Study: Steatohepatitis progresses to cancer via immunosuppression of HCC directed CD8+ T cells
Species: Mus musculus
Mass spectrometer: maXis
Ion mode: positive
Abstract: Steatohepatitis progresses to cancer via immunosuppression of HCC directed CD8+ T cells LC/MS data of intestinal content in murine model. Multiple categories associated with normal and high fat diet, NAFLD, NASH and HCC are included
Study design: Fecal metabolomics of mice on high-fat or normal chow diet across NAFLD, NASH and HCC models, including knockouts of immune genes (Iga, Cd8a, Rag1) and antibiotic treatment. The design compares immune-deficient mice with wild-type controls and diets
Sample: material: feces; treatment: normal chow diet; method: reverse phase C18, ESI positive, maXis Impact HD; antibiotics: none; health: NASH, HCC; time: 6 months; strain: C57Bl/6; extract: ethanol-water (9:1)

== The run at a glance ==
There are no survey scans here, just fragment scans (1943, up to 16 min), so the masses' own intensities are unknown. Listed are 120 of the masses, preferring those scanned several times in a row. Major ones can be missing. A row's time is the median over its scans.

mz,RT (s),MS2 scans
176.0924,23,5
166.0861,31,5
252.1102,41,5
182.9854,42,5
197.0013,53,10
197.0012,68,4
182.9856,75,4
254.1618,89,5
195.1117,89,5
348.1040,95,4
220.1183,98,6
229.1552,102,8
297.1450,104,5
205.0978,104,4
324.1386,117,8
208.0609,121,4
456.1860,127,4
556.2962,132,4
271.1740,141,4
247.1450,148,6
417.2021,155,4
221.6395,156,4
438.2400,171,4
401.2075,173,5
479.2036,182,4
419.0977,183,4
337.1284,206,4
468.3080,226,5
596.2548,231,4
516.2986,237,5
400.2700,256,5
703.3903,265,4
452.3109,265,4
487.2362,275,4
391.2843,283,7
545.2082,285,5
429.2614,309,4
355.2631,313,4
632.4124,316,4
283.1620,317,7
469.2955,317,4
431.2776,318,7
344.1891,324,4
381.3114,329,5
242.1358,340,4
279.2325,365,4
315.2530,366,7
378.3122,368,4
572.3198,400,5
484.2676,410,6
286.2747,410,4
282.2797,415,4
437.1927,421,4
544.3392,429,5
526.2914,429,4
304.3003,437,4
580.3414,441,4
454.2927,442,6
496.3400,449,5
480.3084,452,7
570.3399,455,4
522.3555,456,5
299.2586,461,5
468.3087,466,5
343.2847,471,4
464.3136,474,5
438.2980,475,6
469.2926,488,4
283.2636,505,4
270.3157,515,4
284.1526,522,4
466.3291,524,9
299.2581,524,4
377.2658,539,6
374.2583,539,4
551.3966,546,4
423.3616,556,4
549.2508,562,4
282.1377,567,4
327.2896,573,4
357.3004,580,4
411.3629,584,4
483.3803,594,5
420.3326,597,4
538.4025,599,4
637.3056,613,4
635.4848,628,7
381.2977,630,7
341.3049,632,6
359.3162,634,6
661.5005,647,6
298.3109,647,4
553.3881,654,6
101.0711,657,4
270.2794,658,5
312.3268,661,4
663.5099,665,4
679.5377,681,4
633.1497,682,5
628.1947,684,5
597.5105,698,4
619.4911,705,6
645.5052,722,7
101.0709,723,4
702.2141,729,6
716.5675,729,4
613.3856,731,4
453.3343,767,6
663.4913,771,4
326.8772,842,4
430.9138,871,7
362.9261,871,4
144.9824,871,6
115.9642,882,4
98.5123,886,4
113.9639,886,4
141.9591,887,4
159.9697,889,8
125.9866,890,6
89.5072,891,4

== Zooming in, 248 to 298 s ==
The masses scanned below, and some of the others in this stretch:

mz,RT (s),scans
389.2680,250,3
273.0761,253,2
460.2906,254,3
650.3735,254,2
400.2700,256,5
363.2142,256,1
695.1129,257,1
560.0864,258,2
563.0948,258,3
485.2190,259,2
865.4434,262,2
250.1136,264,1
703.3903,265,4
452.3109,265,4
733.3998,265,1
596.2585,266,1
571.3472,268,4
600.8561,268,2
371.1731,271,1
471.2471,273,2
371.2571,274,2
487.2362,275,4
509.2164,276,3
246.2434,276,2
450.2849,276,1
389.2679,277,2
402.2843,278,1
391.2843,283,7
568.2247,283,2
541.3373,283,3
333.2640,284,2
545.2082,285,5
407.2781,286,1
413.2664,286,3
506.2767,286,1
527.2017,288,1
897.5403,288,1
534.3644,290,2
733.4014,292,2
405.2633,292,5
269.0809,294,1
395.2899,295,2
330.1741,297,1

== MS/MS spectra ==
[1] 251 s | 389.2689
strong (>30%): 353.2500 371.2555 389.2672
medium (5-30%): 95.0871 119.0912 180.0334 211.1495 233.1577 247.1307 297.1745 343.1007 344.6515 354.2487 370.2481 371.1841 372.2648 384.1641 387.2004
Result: Ion formula probably C24H37O4+.
Peak formulas, by exact mass: m/z 389.2672 precursor; m/z 371.2555 C24H35O3+ (H2O lost); m/z 353.2500 C24H33O2+ (2 H2O lost); m/z 247.1307 C15H19O3+; m/z 211.1495 C16H19+; m/z 95.0871 C7H11+

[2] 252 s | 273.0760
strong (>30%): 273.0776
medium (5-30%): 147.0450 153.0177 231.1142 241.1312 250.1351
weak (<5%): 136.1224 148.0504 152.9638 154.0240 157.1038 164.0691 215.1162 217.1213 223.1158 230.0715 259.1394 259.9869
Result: Likely formula C15H12O5 ([M+H]+, ion C15H13O5+).

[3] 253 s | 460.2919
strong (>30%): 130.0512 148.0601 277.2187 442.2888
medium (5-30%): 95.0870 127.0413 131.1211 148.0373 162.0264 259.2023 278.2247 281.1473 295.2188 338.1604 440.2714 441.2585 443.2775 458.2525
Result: Ion formula probably C23H42NO8+. A better scan would help confirm this.
Peak formulas, by exact mass: m/z 277.2187 C18H29O2+; m/z 148.0601 C5H10NO4+; m/z 130.0512 C5H8NO3+; m/z 95.0870 C7H11+

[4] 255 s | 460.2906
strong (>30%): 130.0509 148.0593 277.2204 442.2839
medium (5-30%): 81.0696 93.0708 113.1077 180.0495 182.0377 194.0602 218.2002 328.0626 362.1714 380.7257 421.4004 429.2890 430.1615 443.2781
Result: Ion formula probably C23H42NO8+. A better scan would help confirm this.
Peak formulas, by exact mass: m/z 442.2839 C23H40NO7+ (H2O lost); m/z 194.0602 C13H8NO+; m/z 180.0495 C5H10NO6+; m/z 148.0593 C5H10NO4+; m/z 130.0509 C5H8NO3+; m/z 93.0708 C7H9+; m/z 81.0696 C6H9+

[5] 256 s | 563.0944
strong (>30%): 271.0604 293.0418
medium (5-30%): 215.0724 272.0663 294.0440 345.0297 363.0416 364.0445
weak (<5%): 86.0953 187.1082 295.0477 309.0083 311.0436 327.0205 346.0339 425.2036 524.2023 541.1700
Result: Composition C30H20NaO10+; not identified further.
Peak formulas, by exact mass: m/z 215.0724 C13H11O3+

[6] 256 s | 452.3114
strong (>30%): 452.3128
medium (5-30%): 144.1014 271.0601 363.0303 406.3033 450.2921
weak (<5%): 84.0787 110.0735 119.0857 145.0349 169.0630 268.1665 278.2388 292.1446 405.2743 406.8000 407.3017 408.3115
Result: Ion formula probably C24H42N3O5+. A better scan would help confirm this.

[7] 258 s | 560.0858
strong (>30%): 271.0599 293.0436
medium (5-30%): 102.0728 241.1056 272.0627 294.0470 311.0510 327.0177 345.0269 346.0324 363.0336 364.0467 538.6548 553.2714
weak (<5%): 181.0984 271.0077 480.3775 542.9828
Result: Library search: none. Ranked ion formulas (unconfirmed): C28H18NO12+ 0.11.

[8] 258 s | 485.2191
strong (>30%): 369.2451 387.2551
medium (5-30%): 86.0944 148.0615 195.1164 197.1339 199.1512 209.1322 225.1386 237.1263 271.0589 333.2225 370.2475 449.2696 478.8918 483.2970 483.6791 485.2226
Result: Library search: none. No formula scored well.

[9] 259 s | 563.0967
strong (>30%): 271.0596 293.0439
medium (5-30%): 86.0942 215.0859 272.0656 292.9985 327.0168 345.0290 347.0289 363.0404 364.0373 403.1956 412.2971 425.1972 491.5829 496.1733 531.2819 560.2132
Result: Composition C30H20NaO10+; not identified further. A better scan would help confirm this.
Peak formulas, by exact mass: m/z 215.0859 C17H11+

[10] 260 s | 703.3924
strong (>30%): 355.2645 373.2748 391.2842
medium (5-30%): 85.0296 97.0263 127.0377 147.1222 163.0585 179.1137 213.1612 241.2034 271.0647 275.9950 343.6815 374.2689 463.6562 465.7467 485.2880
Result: Ion formula probably C35H59O14+.
Peak formulas, by exact mass: m/z 391.2842 C24H39O4+; m/z 373.2748 C24H37O3+; m/z 355.2645 C24H35O2+; m/z 271.0647 C8H15O10+; m/z 163.0585 C6H11O5+; m/z 127.0377 C6H7O3+; m/z 85.0296 C4H5O2+

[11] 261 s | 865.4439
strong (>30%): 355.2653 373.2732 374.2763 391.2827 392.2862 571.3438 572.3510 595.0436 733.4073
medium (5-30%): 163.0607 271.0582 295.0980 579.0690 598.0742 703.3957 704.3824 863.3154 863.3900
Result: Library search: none. No formula scored well. Mass differences fit C5H8O4 to 733.4073, C6H10O5 to 703.3957.

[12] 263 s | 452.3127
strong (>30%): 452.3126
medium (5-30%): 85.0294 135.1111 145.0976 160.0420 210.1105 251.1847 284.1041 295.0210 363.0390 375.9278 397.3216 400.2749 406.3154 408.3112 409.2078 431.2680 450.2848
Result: Ion formula probably C24H42N3O5+. A better scan would help confirm this.

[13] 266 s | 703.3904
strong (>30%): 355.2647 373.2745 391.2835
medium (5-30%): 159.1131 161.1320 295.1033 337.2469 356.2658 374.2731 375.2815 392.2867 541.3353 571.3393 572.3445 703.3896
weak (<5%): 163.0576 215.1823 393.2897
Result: Likely formula C35H58O14 ([M+H]+, ion C35H59O14+).
Peak formulas, by exact mass: m/z 703.3896 precursor; m/z 541.3353 C29H49O9+; m/z 391.2835 C24H39O4+; m/z 373.2745 C24H37O3+; m/z 355.2647 C24H35O2+; m/z 295.1033 C11H19O9+; m/z 161.1320 C12H17+

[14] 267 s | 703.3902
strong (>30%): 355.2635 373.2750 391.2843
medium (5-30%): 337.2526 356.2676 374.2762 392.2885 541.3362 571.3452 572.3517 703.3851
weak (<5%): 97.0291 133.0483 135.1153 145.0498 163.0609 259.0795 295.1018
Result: Likely formula C35H58O14 ([M+H]+, ion C35H59O14+). Likely class: Steroids and steroid derivatives.
Peak formulas, by exact mass: m/z 703.3851 precursor; m/z 571.3452 C30H51O10+; m/z 541.3362 C29H49O9+; m/z 391.2843 C24H39O4+; m/z 373.2750 C24H37O3+; m/z 355.2635 C24H35O2+; m/z 337.2526 C24H33O+; m/z 295.1018 C11H19O9+; m/z 259.0795 C11H15O7+; m/z 163.0609 C6H11O5+; m/z 135.1153 C10H15+; m/z 133.0483 C5H9O4+; m/z 97.0291 C5H5O2+

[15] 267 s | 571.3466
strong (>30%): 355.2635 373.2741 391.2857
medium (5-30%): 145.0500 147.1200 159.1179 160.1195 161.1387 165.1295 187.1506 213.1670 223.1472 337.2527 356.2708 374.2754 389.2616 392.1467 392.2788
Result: Likely formula C30H50O10 ([M+H]+, ion C30H51O10+). A better scan would help confirm this.
Chance of each structure for C30H50O10 [M+H]+: 13% CC(CCC(=O)O)C1CCC2C3C(O)CC4CC(OC5OC(CO)C(O)C(O)C5O)CCC4(C)C3CC(O)C12C; 8% CC(CCC(=O)O)C1CCC2C3C(O)C(O)C4CC(OC5OC(CO)C(O)C(O)C5O)CCC4(C)C3CCC12C; 79% other
Peak formulas, by exact mass: m/z 391.2857 C24H39O4+; m/z 373.2741 C24H37O3+; m/z 223.1472 C17H19+; m/z 159.1179 C12H15+; m/z 145.0500 C6H9O4+

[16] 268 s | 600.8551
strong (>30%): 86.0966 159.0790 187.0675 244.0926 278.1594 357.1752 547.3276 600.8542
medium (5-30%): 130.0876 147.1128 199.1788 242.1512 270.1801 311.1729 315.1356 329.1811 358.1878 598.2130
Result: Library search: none. No formula scored well. By mass alone: 130.0876 C6H12NO2+, 86.0966 C5H12N+. Possible markers: 86.0966 (leucine or isoleucine immonium).

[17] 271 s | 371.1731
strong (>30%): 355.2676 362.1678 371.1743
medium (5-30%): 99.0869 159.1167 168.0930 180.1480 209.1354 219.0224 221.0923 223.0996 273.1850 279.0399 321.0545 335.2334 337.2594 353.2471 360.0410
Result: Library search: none. No formula scored well. Mass differences fit C8H13NO5 to 168.0930.

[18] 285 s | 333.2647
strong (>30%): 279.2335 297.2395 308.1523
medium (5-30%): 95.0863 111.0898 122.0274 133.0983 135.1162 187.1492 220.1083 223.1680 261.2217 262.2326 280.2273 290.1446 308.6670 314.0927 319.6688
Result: Composition C18H37O5+; not identified further. A better scan would help confirm this. Much of the strong signal is not assigned to this ion.

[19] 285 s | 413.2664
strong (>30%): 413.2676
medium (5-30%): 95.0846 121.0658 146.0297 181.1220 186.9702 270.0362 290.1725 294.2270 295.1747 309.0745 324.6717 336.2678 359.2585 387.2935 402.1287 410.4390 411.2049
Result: Ion formula probably C24H38NaO4+. A better scan would help confirm this.

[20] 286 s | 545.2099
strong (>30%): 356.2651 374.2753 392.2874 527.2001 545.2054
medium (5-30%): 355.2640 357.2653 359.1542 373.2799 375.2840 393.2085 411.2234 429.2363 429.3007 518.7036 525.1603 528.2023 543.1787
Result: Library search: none. No formula scored well. Mass differences fit H2O to 527.2001.

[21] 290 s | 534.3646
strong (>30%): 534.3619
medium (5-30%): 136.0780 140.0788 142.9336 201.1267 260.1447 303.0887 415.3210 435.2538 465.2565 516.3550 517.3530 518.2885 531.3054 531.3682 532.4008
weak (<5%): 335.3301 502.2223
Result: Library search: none. No formula scored well. Mass differences fit H2O to 516.3550.

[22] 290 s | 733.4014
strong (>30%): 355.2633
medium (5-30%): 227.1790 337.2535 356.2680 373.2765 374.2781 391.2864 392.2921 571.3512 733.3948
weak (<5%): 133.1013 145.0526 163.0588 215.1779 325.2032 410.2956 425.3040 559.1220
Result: Likely formula C36H60O15 ([M+H]+, ion C36H61O15+). Likely class: Steroids and steroid derivatives.
Chance of each structure for C36H60O15 [M+H]+: 16% CC(CCC(=O)O)C1CCC2C3C(O)CC4CC(OC5OC(CO)C(OC6OC(CO)C(O)C(O)C6O)C(O)C5O)CCC4(C)C3CC(O)C12C (in silico); 7% CC(CCC(=O)O)C1CCC2C3C(OC4OC(CO)C(O)C(O)C4O)CC4CC(O)CCC4(C)C3CC(OC3OC(CO)C(O)C(O)C3O)C12C; 5% CC(CCC(=O)O)C1CCC2C3C(O)CC4CC(OC5OC(CO)C(O)C(OC6OC(CO)C(O)C(O)C6O)C5O)CCC4(C)C3CC(O)C12C (in silico); 72% other
Peak formulas, by exact mass: m/z 733.3948 precursor; m/z 571.3512 C30H51O10+; m/z 391.2864 C24H39O4+; m/z 373.2765 C24H37O3+; m/z 355.2633 C24H35O2+; m/z 337.2535 C24H33O+; m/z 227.1790 C17H23+; m/z 133.1013 C10H13+

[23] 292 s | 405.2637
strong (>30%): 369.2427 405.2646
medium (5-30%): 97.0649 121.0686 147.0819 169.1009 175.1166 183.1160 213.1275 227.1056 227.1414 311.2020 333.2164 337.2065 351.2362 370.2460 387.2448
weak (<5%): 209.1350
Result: Ion formula probably C24H37O5+.

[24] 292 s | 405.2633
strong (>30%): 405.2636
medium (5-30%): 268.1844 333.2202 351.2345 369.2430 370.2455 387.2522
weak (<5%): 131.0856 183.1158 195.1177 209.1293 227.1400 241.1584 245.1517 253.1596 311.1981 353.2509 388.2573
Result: Likely formula C24H36O5 ([M+H]+, ion C24H37O5+).
Chance of each structure for C24H36O5 [M+H]+: 40% 7alpha,12alpha-dihydroxy-3-oxochol-4-en-24-oate, CC(CCC(=O)O)C1CCC2C3C(O)CC4=CC(=O)CCC4(C)C3CC(O)C12C; 13% 3alpha,12alpha-Dihydroxy-6-oxo-5beta-chol-7-en-24-oic Acid, CC(CCC(=O)O)C1CCC2C3=CC(=O)C4CC(O)CCC4(C)C3CC(O)C21C; 6% 2beta,3beta-Dihydroxy-6-oxo-5alpha-chol-7-en-24-oic acid, CC(CCC(=O)O)C1CCC2C3=CC(=O)C4CC(O)C(O)CC4(C)C3CCC21C; 5% CC(CCC(=O)O)C1CCC2C3C(O)CC4=CC(=O)CCC4(C)C3(O)CCC12C; 5% 3alpha-Hydroxy-1,7-dioxo-5beta-cholan-24-oic Acid, CC(CCC(=O)O)C1CCC2C3C(=O)CC4CC(O)CC(=O)C4(C)C3CCC12C; 31% other
Peak formulas, by exact mass: m/z 405.2636 precursor; m/z 387.2522 C24H35O4+ (H2O lost); m/z 369.2430 C24H33O3+ (2 H2O lost); m/z 351.2345 C24H31O2+ (3 H2O lost); m/z 333.2202 C24H29O+; m/z 311.1981 C21H27O2+; m/z 245.1517 C16H21O2+; m/z 241.1584 C17H21O+; m/z 195.1177 C15H15+; m/z 183.1158 C14H15+; m/z 131.0856 C10H11+

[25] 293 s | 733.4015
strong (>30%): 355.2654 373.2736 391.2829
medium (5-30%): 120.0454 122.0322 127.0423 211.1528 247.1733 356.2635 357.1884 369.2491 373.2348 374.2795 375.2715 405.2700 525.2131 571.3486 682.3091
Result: Ion formula probably C36H61O15+.
Chance of each structure for C36H60O15 [M+H]+: 12% CC(CCC(=O)O)C1CCC2C3C(OC4OC(CO)C(O)C(O)C4O)CC4CC(O)CCC4(C)C3CC(OC3OC(CO)C(O)C(O)C3O)C12C; 88% other
Peak formulas, by exact mass: m/z 571.3486 C30H51O10+; m/z 525.2131 C22H37O14+; m/z 391.2829 C24H39O4+; m/z 373.2736 C24H37O3+; m/z 373.2348 C23H33O4+; m/z 369.2491 C17H37O8+; m/z 355.2654 C24H35O2+

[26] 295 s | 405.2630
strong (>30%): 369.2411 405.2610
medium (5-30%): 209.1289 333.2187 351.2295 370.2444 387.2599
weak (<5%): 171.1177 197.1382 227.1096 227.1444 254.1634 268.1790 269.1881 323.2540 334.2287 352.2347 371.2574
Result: Likely formula C24H36O5 ([M+H]+, ion C24H37O5+). Likely class: Steroids and steroid derivatives.
Peak formulas, by exact mass: m/z 405.2610 precursor; m/z 369.2411 C24H33O3+ (2 H2O lost); m/z 351.2295 C24H31O2+ (3 H2O lost); m/z 333.2187 C24H29O+; m/z 269.1881 C19H25O+; m/z 227.1444 C16H19O+; m/z 171.1177 C13H15+

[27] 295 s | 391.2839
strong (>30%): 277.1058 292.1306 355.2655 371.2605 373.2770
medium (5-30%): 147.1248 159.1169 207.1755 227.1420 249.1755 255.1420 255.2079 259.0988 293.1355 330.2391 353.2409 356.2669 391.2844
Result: Composition C24H39O4+; not identified further. Much of the strong signal is not assigned to this ion.

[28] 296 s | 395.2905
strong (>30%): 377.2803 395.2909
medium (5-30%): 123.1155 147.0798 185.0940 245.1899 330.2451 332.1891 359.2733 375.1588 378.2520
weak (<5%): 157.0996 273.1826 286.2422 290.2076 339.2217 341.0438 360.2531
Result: Likely formula C22H38N2O4 ([M+H]+, ion C22H39N2O4+). A better scan would help confirm this.
Peak formulas, by exact mass: m/z 395.2909 precursor; m/z 377.2803 C22H37N2O3+ (H2O lost); m/z 360.2531 C22H34NO3+ (H2O + NH3 lost); m/z 330.2451 C21H32NO2+; m/z 273.1826 C13H25N2O4+; m/z 245.1899 C17H25O+; m/z 157.0996 C12H13+; m/z 147.0798 C10H11O+; m/z 123.1155 C9H15+

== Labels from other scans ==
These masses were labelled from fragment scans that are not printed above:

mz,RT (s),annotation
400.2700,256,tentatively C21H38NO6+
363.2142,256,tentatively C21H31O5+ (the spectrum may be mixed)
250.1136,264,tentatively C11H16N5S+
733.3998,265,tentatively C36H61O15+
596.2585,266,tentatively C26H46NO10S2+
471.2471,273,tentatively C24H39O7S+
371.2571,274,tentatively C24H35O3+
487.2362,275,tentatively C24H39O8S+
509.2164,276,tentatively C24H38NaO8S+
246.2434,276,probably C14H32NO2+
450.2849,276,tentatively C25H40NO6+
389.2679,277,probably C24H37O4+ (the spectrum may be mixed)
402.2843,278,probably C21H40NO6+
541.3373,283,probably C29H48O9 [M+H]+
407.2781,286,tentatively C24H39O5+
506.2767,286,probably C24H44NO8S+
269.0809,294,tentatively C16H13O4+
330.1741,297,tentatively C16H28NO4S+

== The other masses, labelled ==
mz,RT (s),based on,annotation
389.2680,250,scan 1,tentatively C24H37O4+
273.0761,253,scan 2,probably C15H12O5 [M+H]+
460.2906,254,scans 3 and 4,tentatively C23H42NO8+
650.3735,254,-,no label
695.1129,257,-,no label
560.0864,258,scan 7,no label
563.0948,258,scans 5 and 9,C30H20NaO10+
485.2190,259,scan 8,no label
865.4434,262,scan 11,no label
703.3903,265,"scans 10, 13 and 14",probably C35H58O14 [M+H]+
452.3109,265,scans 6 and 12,tentatively C24H42N3O5+
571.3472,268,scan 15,probably C30H50O10 [M+H]+
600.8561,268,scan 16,no label
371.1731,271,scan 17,no label
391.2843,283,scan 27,probably C24H39O4+ (the spectrum may be mixed)
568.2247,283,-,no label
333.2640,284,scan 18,probably C18H37O5+ (the spectrum may be mixed)
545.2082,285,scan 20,no label
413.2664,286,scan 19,tentatively C24H38NaO4+
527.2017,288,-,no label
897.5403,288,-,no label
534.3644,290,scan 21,no label
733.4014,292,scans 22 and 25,probably C36H60O15 [M+H]+
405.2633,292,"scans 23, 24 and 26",probably C24H36O5 [M+H]+
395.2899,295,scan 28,probably C22H38N2O4 [M+H]+